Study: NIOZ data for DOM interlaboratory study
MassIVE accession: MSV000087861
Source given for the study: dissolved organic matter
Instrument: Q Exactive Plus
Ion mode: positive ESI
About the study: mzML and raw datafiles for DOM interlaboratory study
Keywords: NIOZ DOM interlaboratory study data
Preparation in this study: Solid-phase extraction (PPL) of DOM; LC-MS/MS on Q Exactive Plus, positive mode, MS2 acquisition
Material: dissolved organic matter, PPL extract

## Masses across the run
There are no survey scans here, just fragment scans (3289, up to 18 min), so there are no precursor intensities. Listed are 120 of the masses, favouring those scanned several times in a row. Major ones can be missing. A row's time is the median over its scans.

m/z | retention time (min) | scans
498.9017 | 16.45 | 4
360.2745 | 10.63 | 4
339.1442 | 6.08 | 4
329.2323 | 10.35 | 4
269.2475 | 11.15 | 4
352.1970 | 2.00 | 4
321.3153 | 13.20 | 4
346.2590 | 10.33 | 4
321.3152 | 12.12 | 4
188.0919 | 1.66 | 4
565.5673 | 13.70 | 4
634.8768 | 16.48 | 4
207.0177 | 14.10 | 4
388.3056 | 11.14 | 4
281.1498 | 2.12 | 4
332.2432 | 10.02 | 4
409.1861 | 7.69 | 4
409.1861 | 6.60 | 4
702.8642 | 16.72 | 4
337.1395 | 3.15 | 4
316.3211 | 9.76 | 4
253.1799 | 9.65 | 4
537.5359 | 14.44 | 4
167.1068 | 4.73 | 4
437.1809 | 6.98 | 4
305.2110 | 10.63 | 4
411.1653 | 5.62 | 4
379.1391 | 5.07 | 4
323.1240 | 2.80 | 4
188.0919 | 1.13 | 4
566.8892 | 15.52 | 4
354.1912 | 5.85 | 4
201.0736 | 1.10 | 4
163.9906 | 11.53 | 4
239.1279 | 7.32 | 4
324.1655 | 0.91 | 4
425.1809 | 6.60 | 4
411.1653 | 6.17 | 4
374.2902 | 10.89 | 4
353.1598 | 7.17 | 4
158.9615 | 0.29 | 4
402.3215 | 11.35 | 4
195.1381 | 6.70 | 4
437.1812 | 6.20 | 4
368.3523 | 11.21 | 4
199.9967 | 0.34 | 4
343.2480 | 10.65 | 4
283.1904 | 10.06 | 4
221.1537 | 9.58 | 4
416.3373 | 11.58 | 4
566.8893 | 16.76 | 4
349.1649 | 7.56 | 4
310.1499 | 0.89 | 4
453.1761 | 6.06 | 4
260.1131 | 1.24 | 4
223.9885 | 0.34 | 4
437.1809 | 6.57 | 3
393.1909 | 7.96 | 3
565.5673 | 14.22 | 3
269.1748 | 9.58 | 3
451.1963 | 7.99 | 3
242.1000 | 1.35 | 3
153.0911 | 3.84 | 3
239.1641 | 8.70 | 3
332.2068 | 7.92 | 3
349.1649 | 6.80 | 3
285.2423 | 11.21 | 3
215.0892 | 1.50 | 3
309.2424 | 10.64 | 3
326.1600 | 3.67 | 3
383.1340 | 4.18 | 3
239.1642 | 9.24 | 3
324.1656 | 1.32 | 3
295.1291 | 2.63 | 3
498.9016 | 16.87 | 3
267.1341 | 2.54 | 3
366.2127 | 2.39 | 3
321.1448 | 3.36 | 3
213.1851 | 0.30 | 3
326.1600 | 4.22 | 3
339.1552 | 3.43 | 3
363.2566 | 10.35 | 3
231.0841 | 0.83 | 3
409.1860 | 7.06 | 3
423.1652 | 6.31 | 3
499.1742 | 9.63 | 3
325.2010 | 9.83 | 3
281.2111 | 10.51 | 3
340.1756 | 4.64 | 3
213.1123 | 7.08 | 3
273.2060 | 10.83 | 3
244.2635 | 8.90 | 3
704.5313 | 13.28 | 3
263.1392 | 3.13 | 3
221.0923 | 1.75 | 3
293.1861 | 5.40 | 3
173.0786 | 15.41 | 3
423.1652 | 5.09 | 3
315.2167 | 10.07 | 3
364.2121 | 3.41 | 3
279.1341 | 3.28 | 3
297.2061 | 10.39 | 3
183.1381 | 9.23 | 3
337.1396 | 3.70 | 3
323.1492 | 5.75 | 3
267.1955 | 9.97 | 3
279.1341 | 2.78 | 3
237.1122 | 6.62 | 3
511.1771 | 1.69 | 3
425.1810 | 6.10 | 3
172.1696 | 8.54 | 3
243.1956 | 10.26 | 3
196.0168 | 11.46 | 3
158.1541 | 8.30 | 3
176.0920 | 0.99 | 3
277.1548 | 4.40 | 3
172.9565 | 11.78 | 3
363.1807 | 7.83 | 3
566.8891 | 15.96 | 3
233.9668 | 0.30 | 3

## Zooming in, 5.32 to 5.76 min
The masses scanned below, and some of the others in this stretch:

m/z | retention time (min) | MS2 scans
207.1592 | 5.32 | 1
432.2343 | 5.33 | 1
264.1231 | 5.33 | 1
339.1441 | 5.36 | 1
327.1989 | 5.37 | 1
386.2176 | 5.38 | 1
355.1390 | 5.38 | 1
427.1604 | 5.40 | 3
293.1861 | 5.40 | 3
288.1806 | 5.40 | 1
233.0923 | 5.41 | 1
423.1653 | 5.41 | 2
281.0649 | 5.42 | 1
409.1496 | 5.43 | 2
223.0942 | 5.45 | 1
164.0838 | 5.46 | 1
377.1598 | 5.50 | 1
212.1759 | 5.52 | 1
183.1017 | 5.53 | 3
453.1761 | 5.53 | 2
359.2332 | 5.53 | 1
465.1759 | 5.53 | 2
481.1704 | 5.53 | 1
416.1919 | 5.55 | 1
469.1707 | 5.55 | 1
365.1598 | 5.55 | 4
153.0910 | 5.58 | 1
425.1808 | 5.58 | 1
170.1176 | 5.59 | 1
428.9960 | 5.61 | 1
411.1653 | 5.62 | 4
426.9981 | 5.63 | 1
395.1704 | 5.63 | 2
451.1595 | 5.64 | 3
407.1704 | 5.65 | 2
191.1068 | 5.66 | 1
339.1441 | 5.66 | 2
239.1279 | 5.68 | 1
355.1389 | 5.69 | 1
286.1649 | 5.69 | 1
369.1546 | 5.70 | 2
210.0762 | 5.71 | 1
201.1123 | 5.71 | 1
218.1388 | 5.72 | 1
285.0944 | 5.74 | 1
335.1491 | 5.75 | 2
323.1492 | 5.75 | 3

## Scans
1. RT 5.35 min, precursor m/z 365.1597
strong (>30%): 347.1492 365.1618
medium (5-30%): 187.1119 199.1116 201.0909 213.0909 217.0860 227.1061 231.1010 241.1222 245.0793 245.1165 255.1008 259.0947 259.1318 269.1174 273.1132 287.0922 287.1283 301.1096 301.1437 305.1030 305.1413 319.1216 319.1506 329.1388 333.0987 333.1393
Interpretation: C19H25O7+; most likely C19H24O7 as [M+H]+. No structure assigned. Confidence 0.94.
Peak formulas, by exact mass:
187.1119 C13H15O+
199.1116 C14H15O+
201.0909 C13H13O2+
213.0909 C14H13O2+
217.0860 C13H13O3+
241.1222 C16H17O2+
269.1174 C17H17O3+
273.1132 C16H17O4+ loss of C3H8O3
287.0922 C16H15O5+
287.1283 C17H19O4+ loss of C2H6O3
301.1437 C18H21O4+ loss of CH2O2 + H2O
305.1030 C16H17O6+ loss of C3H8O
329.1388 C19H21O5+ loss of 2 H2O
347.1492 C19H23O6+ loss of H2O
365.1618 C19H25O7+ (precursor)

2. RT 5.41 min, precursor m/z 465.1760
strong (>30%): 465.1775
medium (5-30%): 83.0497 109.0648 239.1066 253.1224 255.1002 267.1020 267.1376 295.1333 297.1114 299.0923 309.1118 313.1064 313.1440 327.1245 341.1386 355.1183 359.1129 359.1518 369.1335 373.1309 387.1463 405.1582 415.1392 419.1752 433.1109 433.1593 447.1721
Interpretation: Ion formula probably C23H29O10+. Confidence 0.84.
Peak formulas, by exact mass:
83.0497 C5H7O+
109.0648 C7H9O+
239.1066 C16H15O2+
253.1224 C17H17O2+
267.1020 C17H15O3+
295.1333 C19H19O3+
299.0923 C17H15O5+
313.1440 C19H21O4+
327.1245 C19H19O5+
341.1386 C20H21O5+
355.1183 C20H19O6+
359.1129 C19H19O7+
369.1335 C21H21O6+
387.1463 C21H23O7+ loss of C2H6O3
415.1392 C22H23O8+
465.1775 C23H29O10+ (precursor)

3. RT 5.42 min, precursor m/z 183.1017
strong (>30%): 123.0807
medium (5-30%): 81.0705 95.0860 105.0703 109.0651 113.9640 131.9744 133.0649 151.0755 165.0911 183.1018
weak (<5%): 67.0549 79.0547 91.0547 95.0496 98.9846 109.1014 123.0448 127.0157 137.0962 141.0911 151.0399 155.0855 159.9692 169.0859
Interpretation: Composition C10H15O3+; not identified further. Confidence 0.98.
Peak formulas, by exact mass:
81.0705 C6H9+
95.0860 C7H11+ loss of C3H4O3
105.0703 C8H9+ loss of C2H6O3
109.0651 C7H9O+ loss of C3H6O2
123.0807 C8H11O+ loss of C2H4O2
133.0649 C9H9O+
137.0962 C9H13O+ loss of CH2O2
141.0911 C8H13O2+ loss of C2H2O
151.0755 C9H11O2+ loss of CH4O
165.0911 C10H13O2+ loss of H2O
183.1018 C10H15O3+ (precursor)

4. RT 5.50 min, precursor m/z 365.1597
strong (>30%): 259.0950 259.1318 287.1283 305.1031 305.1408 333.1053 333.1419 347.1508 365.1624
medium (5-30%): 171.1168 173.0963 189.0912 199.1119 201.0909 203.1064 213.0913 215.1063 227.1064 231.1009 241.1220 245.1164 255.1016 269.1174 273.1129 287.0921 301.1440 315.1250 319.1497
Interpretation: C19H25O7+; most likely C19H24O7 as [M+H]+. No structure assigned. Confidence 0.91.
Peak formulas, by exact mass:
171.1168 C13H15+
173.0963 C12H13O+
189.0912 C12H13O2+
199.1119 C14H15O+
201.0909 C13H13O2+
203.1064 C13H15O2+
213.0913 C14H13O2+
255.1016 C16H15O3+
269.1174 C17H17O3+
273.1129 C16H17O4+ loss of C3H8O3
287.0921 C16H15O5+
287.1283 C17H19O4+ loss of C2H6O3
301.1440 C18H21O4+ loss of CH2O2 + H2O
305.1031 C16H17O6+ loss of C3H8O
347.1508 C19H23O6+ loss of H2O
365.1624 C19H25O7+ (precursor)

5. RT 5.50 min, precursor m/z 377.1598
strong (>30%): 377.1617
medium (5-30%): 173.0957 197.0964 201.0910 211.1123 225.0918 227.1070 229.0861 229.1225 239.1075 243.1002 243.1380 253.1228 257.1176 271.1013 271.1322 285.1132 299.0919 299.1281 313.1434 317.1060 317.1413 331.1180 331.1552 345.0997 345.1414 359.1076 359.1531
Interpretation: C20H25O7+; most likely C20H24O7 as [M+H]+. No structure assigned. Confidence 0.83.
Peak formulas, by exact mass:
173.0957 C12H13O+
197.0964 C14H13O+
201.0910 C13H13O2+
211.1123 C15H15O+
225.0918 C15H13O2+
227.1070 C15H15O2+
229.0861 C14H13O3+
229.1225 C15H17O2+
239.1075 C16H15O2+
243.1380 C16H19O2+
253.1228 C17H17O2+
257.1176 C16H17O3+
285.1132 C17H17O4+ loss of C3H8O3
299.0919 C17H15O5+
299.1281 C18H19O4+ loss of C2H6O3
331.1180 C18H19O6+ loss of C2H6O
331.1552 C19H23O5+ loss of CH2O2
377.1617 C20H25O7+ (precursor)

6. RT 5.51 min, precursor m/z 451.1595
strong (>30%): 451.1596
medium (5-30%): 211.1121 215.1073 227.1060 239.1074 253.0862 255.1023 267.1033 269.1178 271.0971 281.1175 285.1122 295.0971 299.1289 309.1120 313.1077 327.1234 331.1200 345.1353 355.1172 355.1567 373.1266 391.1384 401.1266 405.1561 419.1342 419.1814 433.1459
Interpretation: Composition C22H27O10+; not identified further. Confidence 0.96.
Peak formulas, by exact mass:
211.1121 C15H15O+
215.1073 C14H15O2+
239.1074 C16H15O2+
253.0862 C16H13O3+
255.1023 C16H15O3+
267.1033 C17H15O3+
269.1178 C17H17O3+
271.0971 C16H15O4+
281.1175 C18H17O3+
285.1122 C17H17O4+
299.1289 C18H19O4+
313.1077 C18H17O5+
327.1234 C19H19O5+
345.1353 C19H21O6+
405.1561 C21H25O8+ loss of CH2O2
419.1342 C21H23O9+ loss of CH4O
451.1596 C22H27O10+ (precursor)

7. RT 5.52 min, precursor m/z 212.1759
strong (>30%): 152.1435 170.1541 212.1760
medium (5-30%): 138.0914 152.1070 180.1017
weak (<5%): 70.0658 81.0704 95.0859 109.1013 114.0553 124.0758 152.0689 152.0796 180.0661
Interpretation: C11H22N3O+; most likely C11H21N3O as [M+H]+. No structure assigned. Confidence 0.78.
Peak formulas, by exact mass:
138.0914 C8H12NO+ loss of C3H10N2
152.1070 C9H14NO+ loss of C2H8N2
152.1435 C10H18N+ loss of CH4N2O
170.1541 C10H20NO+ loss of CH2N2
212.1760 C11H22N3O+ (precursor)

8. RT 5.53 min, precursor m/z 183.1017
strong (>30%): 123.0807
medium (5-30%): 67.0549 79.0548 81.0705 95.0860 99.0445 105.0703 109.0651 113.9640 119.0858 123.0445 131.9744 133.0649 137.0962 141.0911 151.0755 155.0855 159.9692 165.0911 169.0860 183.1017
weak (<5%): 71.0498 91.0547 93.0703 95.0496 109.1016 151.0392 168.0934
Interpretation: Composition C10H15O3+; not identified further. Confidence 1.00.
Peak formulas, by exact mass:
67.0549 C5H7+
71.0498 C4H7O+
79.0548 C6H7+
81.0705 C6H9+
95.0496 C6H7O+ loss of C4H8O2
95.0860 C7H11+ loss of C3H4O3
99.0445 C5H7O2+ loss of C5H8O
105.0703 C8H9+ loss of C2H6O3
109.0651 C7H9O+ loss of C3H6O2
119.0858 C9H11+ loss of CH2O2 + H2O
123.0445 C7H7O2+ loss of C3H8O
123.0807 C8H11O+ loss of C2H4O2
133.0649 C9H9O+
137.0962 C9H13O+ loss of CH2O2
141.0911 C8H13O2+ loss of C2H2O
151.0755 C9H11O2+ loss of CH4O
165.0911 C10H13O2+ loss of H2O
169.0860 C9H13O3+ loss of CH2
183.1017 C10H15O3+ (precursor)

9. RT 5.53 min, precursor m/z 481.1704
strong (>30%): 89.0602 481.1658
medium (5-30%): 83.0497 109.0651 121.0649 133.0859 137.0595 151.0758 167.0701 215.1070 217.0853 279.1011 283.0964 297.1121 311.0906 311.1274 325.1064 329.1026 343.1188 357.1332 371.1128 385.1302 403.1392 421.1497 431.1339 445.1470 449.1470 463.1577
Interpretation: Precursor loses C2H4O2 to 421.1497. Fragments with one fitting formula: 151.0758 C9H11O2+, 133.0859 C6H13O3+, 121.0649 C8H9O+, 109.0651 C7H9O+, 89.0602 C4H9O2+, 83.0497 C5H7O+. Often a marker: 133.0859 (polyethylene glycol unit), 89.0602 (polyethylene glycol unit); isomers are possible. No formula scored well. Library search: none.

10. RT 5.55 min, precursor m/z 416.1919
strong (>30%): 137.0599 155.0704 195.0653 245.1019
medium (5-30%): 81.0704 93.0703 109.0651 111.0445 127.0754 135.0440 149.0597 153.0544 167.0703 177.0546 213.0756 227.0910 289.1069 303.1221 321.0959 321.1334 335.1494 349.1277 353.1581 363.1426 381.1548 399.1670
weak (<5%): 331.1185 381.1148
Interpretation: C19H30NO9+; most likely C19H26O9 as [M+NH4]+. No structure assigned. Confidence 0.99.
Peak formulas, by exact mass:
81.0704 C6H9+
93.0703 C7H9+
109.0651 C7H9O+
111.0445 C6H7O2+
127.0754 C7H11O2+
135.0440 C8H7O2+
137.0599 C8H9O2+
149.0597 C9H9O2+
153.0544 C8H9O3+
155.0704 C8H11O3+
167.0703 C9H11O3+
177.0546 C10H9O3+
195.0653 C10H11O4+
213.0756 C10H13O5+
245.1019 C11H17O6+
321.1334 C17H21O6+
331.1185 C18H19O6+
335.1494 C18H23O6+
381.1548 C19H25O8+ loss of H2O + NH3
399.1670 C19H27O9+ loss of NH3

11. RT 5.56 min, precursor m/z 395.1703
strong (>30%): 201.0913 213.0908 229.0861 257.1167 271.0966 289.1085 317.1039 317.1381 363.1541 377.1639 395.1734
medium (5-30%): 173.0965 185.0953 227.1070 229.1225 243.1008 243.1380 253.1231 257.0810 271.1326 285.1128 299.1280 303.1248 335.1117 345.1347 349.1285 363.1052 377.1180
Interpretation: C20H27O8+; most likely C20H26O8 as [M+H]+. No structure assigned. Confidence 0.93.
Peak formulas, by exact mass:
173.0965 C12H13O+
201.0913 C13H13O2+
213.0908 C14H13O2+
227.1070 C15H15O2+
229.0861 C14H13O3+
229.1225 C15H17O2+
243.1380 C16H19O2+
253.1231 C17H17O2+
285.1128 C17H17O4+
289.1085 C16H17O5+
299.1280 C18H19O4+
317.1039 C17H17O6+
345.1347 C19H21O6+
349.1285 C18H21O7+ loss of C2H6O
395.1734 C20H27O8+ (precursor)

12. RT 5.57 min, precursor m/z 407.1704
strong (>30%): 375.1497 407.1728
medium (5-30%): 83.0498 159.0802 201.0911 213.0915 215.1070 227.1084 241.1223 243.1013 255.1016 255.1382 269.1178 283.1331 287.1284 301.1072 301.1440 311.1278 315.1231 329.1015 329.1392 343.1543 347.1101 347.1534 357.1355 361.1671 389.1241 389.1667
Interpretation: C21H27O8+; most likely C21H26O8 as [M+H]+. No structure assigned. Confidence 0.84.
Peak formulas, by exact mass:
83.0498 C5H7O+
159.0802 C11H11O+
201.0911 C13H13O2+
213.0915 C14H13O2+
215.1070 C14H15O2+
227.1084 C15H15O2+
241.1223 C16H17O2+
255.1016 C16H15O3+
255.1382 C17H19O2+
269.1178 C17H17O3+
283.1331 C18H19O3+
287.1284 C17H19O4+
301.1072 C17H17O5+
301.1440 C18H21O4+
315.1231 C18H19O5+ loss of C3H8O3
329.1392 C19H21O5+ loss of C2H6O3
343.1543 C20H23O5+ loss of CH2O2 + H2O
407.1728 C21H27O8+ (precursor)

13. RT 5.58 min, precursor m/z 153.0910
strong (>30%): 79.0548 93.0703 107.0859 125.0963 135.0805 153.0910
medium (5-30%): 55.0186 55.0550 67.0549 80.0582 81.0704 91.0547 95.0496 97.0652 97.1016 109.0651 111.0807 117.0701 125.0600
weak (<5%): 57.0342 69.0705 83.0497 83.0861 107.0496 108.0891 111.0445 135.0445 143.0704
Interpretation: Composition C9H13O2+; not identified further. Possibly formed in the source. Confidence 1.00.
Peak formulas, by exact mass:
55.0186 C3H3O+ loss of C6H10O
55.0550 C4H7+ loss of C5H6O2
67.0549 C5H7+ loss of C4H6O2
69.0705 C5H9+ loss of C4H4O2
79.0548 C6H7+ loss of C3H6O2
81.0704 C6H9+ loss of C3H4O2
83.0861 C6H11+ loss of C3H2O2
91.0547 C7H7+ loss of C2H6O2
93.0703 C7H9+ loss of C2H4O2
95.0496 C6H7O+ loss of C3H6O
97.0652 C6H9O+ loss of C3H4O
97.1016 C7H13+ loss of C2O2
107.0859 C8H11+ loss of CH2O2
109.0651 C7H9O+ loss of C2H4O
111.0807 C7H11O+ loss of C2H2O
117.0701 C9H9+ loss of 2 H2O
125.0600 C7H9O2+ loss of C2H4
125.0963 C8H13O+ loss of CO
135.0805 C9H11O+ loss of H2O
153.0910 C9H13O2+ (precursor)

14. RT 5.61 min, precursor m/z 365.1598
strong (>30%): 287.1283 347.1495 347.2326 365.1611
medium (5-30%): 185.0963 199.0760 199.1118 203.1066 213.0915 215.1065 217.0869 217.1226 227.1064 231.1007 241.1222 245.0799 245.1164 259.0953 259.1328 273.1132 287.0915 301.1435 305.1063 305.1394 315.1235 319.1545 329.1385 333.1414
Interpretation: Composition C19H25O7+; not identified further. Confidence 0.96.
Peak formulas, by exact mass:
185.0963 C13H13O+
199.0760 C13H11O2+
199.1118 C14H15O+
203.1066 C13H15O2+
213.0915 C14H13O2+
215.1065 C14H15O2+
217.0869 C13H13O3+
217.1226 C14H17O2+
227.1064 C15H15O2+
241.1222 C16H17O2+
259.1328 C16H19O3+
273.1132 C16H17O4+ loss of C3H8O3
287.0915 C16H15O5+
287.1283 C17H19O4+ loss of C2H6O3
301.1435 C18H21O4+ loss of CH2O2 + H2O
305.1394 C17H21O5+ loss of C2H4O2
315.1235 C18H19O5+
319.1545 C18H23O5+ loss of CH2O2
329.1385 C19H21O5+ loss of 2 H2O
347.1495 C19H23O6+ loss of H2O
365.1611 C19H25O7+ (precursor)

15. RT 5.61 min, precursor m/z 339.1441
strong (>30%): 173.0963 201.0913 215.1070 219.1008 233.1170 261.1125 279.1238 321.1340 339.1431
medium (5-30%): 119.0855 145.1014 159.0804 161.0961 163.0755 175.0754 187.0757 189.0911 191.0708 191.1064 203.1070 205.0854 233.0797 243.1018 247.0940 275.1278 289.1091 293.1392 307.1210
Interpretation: C17H23O7+; most likely C17H22O7 as [M+H]+. No structure assigned. Confidence 0.91.
Peak formulas, by exact mass:
119.0855 C9H11+
145.1014 C11H13+
159.0804 C11H11O+
161.0961 C11H13O+
163.0755 C10H11O2+
173.0963 C12H13O+
175.0754 C11H11O2+
187.0757 C12H11O2+
189.0911 C12H13O2+
191.0708 C11H11O3+
191.1064 C12H15O2+
201.0913 C13H13O2+
203.1070 C13H15O2+
215.1070 C14H15O2+
243.1018 C15H15O3+
261.1125 C15H17O4+ loss of C2H6O3
275.1278 C16H19O4+ loss of CH2O2 + H2O
279.1238 C15H19O5+ loss of C2H4O2
293.1392 C16H21O5+ loss of CH2O2
321.1340 C17H21O6+ loss of H2O
339.1431 C17H23O7+ (precursor)

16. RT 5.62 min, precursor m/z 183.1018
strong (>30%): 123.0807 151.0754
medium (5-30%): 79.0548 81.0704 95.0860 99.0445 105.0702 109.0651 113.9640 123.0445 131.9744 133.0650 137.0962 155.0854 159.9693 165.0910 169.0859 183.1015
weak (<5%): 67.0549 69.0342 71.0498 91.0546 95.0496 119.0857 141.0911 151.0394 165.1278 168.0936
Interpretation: Composition C10H15O3+; not identified further. Confidence 0.98.
Peak formulas, by exact mass:
69.0342 C4H5O+
79.0548 C6H7+
81.0704 C6H9+
95.0496 C6H7O+ loss of C4H8O2
95.0860 C7H11+ loss of C3H4O3
99.0445 C5H7O2+ loss of C5H8O
105.0702 C8H9+ loss of C2H6O3
109.0651 C7H9O+ loss of C3H6O2
119.0857 C9H11+ loss of CH2O2 + H2O
123.0445 C7H7O2+ loss of C3H8O
123.0807 C8H11O+ loss of C2H4O2
133.0650 C9H9O+
137.0962 C9H13O+ loss of CH2O2
141.0911 C8H13O2+ loss of C2H2O
151.0754 C9H11O2+ loss of CH4O
165.0910 C10H13O2+ loss of H2O
169.0859 C9H13O3+ loss of CH2
183.1015 C10H15O3+ (precursor)

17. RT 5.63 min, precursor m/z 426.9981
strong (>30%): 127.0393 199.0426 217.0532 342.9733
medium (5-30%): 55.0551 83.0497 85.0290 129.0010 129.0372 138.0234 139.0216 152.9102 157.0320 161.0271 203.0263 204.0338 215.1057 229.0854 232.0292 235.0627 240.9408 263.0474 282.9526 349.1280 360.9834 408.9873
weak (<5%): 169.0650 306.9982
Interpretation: Fragments with one fitting formula: 127.0393 C6H7O3+, 85.0290 C4H5O2+, 83.0497 C5H7O+. No formula scored well. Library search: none.

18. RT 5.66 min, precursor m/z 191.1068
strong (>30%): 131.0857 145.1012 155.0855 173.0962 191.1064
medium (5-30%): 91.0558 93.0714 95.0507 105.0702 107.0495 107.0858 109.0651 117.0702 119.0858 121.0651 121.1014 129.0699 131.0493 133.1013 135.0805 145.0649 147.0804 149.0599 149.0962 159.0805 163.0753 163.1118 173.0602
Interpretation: Composition C12H15O2+; not identified further. Confidence 1.00.
Peak formulas, by exact mass:
105.0702 C8H9+ loss of C4H6O2
107.0495 C7H7O+ loss of C5H8O
107.0858 C8H11+ loss of C4H4O2
109.0651 C7H9O+ loss of C5H6O
117.0702 C9H9+ loss of C3H6O2
119.0858 C9H11+ loss of C3H4O2
121.0651 C8H9O+ loss of C4H6O
121.1014 C9H13+ loss of C3H2O2
129.0699 C10H9+ loss of C2H6O2
131.0493 C9H7O+ loss of C3H8O
131.0857 C10H11+ loss of C2H4O2
133.1013 C10H13+ loss of C2H2O2
135.0805 C9H11O+ loss of C3H4O
145.0649 C10H9O+ loss of C2H6O
145.1012 C11H13+ loss of CH2O2
147.0804 C10H11O+ loss of C2H4O
149.0599 C9H9O2+ loss of C3H6
149.0962 C10H13O+ loss of C2H2O
155.0855 C12H11+ loss of 2 H2O
159.0805 C11H11O+ loss of CH4O
163.0753 C10H11O2+ loss of C2H4
163.1118 C11H15O+ loss of CO
173.0962 C12H13O+ loss of H2O
191.1064 C12H15O2+ (precursor)
Chance of each structure:
CCC=Cc1oc(O)c2c1CCC=C2 as [M+H]+ (0.09)
O=C1CC2CCC(=O)C2CC=CCCO1 as [M+H-H2O]+ (0.05)
O=C(O)CCCCCCC1=CC=CC1=O as [M+H-H2O]+ (in silico) (0.04)
not listed (0.82)

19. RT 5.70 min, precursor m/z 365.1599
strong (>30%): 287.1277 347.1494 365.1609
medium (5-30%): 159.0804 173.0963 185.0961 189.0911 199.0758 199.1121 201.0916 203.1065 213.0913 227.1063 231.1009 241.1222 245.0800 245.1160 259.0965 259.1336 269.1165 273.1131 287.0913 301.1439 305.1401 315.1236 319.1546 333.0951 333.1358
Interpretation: C19H25O7+; most likely C19H24O7 as [M+H]+. No structure assigned. Confidence 0.94.
Peak formulas, by exact mass:
159.0804 C11H11O+
173.0963 C12H13O+
185.0961 C13H13O+
189.0911 C12H13O2+
199.0758 C13H11O2+
199.1121 C14H15O+
201.0916 C13H13O2+
203.1065 C13H15O2+
213.0913 C14H13O2+
241.1222 C16H17O2+
259.0965 C15H15O4+
259.1336 C16H19O3+
273.1131 C16H17O4+ loss of C3H8O3
301.1439 C18H21O4+ loss of CH2O2 + H2O
305.1401 C17H21O5+ loss of C2H4O2
315.1236 C18H19O5+
319.1546 C18H23O5+ loss of CH2O2
347.1494 C19H23O6+ loss of H2O
365.1609 C19H25O7+ (precursor)

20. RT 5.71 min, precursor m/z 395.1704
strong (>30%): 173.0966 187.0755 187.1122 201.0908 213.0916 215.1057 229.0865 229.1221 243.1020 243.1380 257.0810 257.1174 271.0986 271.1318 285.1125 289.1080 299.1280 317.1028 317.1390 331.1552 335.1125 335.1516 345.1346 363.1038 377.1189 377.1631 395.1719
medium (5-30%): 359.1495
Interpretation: C20H27O8+; most likely C20H26O8 as [M+H]+. No structure assigned. Confidence 0.94.
Peak formulas, by exact mass:
173.0966 C12H13O+
187.0755 C12H11O2+
187.1122 C13H15O+
201.0908 C13H13O2+
213.0916 C14H13O2+
229.0865 C14H13O3+
229.1221 C15H17O2+
243.1020 C15H15O3+
243.1380 C16H19O2+
257.1174 C16H17O3+
285.1125 C17H17O4+
289.1080 C16H17O5+
299.1280 C18H19O4+
317.1028 C17H17O6+
317.1390 C18H21O5+ loss of C2H6O3
331.1552 C19H23O5+ loss of CH2O2 + H2O
345.1346 C19H21O6+
359.1495 C20H23O6+ loss of 2 H2O
395.1719 C20H27O8+ (precursor)

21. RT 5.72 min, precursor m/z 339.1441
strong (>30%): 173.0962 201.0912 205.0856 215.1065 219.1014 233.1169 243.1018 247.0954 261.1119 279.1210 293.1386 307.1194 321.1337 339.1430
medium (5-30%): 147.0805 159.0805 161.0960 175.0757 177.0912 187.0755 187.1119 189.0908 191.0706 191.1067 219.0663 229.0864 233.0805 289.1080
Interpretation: C17H23O7+; most likely C17H22O7 as [M+H]+. No structure assigned. Confidence 0.96.
Peak formulas, by exact mass:
147.0805 C10H11O+
159.0805 C11H11O+
161.0960 C11H13O+
173.0962 C12H13O+
175.0757 C11H11O2+
177.0912 C11H13O2+
187.0755 C12H11O2+
187.1119 C13H15O+
189.0908 C12H13O2+
191.0706 C11H11O3+
191.1067 C12H15O2+
201.0912 C13H13O2+
215.1065 C14H15O2+
219.0663 C12H11O4+
219.1014 C13H15O3+
229.0864 C14H13O3+
243.1018 C15H15O3+
289.1080 C16H17O5+
293.1386 C16H21O5+ loss of CH2O2
307.1194 C16H19O6+ loss of CH4O
321.1337 C17H21O6+ loss of H2O
339.1430 C17H23O7+ (precursor)

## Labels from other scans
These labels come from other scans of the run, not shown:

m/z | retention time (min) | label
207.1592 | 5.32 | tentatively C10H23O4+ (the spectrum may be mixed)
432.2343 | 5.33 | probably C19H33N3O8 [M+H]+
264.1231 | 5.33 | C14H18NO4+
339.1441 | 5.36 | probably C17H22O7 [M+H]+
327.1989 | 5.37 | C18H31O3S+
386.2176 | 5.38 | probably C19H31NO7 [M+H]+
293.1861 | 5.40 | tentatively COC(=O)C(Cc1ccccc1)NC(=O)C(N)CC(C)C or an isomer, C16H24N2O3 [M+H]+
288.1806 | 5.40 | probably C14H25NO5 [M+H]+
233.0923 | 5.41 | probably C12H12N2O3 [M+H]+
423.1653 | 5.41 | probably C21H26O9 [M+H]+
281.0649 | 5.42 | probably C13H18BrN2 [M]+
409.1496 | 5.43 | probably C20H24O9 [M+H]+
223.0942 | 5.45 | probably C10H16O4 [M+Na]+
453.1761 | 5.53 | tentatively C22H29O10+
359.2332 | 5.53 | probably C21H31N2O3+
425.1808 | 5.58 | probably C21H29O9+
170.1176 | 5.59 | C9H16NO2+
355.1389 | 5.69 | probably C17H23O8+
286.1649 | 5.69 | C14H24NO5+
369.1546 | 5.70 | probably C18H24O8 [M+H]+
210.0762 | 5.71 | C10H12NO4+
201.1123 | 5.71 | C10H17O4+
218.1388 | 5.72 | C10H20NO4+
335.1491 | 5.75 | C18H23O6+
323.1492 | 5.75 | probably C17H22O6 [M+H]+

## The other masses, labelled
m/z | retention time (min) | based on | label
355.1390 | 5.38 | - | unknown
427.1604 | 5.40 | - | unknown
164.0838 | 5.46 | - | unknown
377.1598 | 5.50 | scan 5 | probably C20H24O7 [M+H]+
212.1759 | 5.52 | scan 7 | probably C11H21N3O [M+H]+
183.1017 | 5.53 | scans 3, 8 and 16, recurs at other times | C10H15O3+ (perhaps background, or a peak's tail)
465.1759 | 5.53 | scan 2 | tentatively C23H29O10+
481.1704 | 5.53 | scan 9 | unknown
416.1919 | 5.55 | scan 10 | probably C19H26O9 [M+NH4]+
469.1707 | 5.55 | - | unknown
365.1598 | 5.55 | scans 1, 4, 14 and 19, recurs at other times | probably C19H24O7 [M+H]+ (perhaps background, or a peak's tail)
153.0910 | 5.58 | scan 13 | C9H13O2+
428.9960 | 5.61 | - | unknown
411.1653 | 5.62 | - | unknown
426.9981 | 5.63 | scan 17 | unknown
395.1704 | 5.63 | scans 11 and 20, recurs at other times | probably C20H26O8 [M+H]+ (perhaps background, or a peak's tail)
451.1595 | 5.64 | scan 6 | C22H27O10+
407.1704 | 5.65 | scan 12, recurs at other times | probably C21H26O8 [M+H]+ (perhaps background, or a peak's tail)
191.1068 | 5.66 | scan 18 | C12H15O2+
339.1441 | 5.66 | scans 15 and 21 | probably C17H22O7 [M+H]+
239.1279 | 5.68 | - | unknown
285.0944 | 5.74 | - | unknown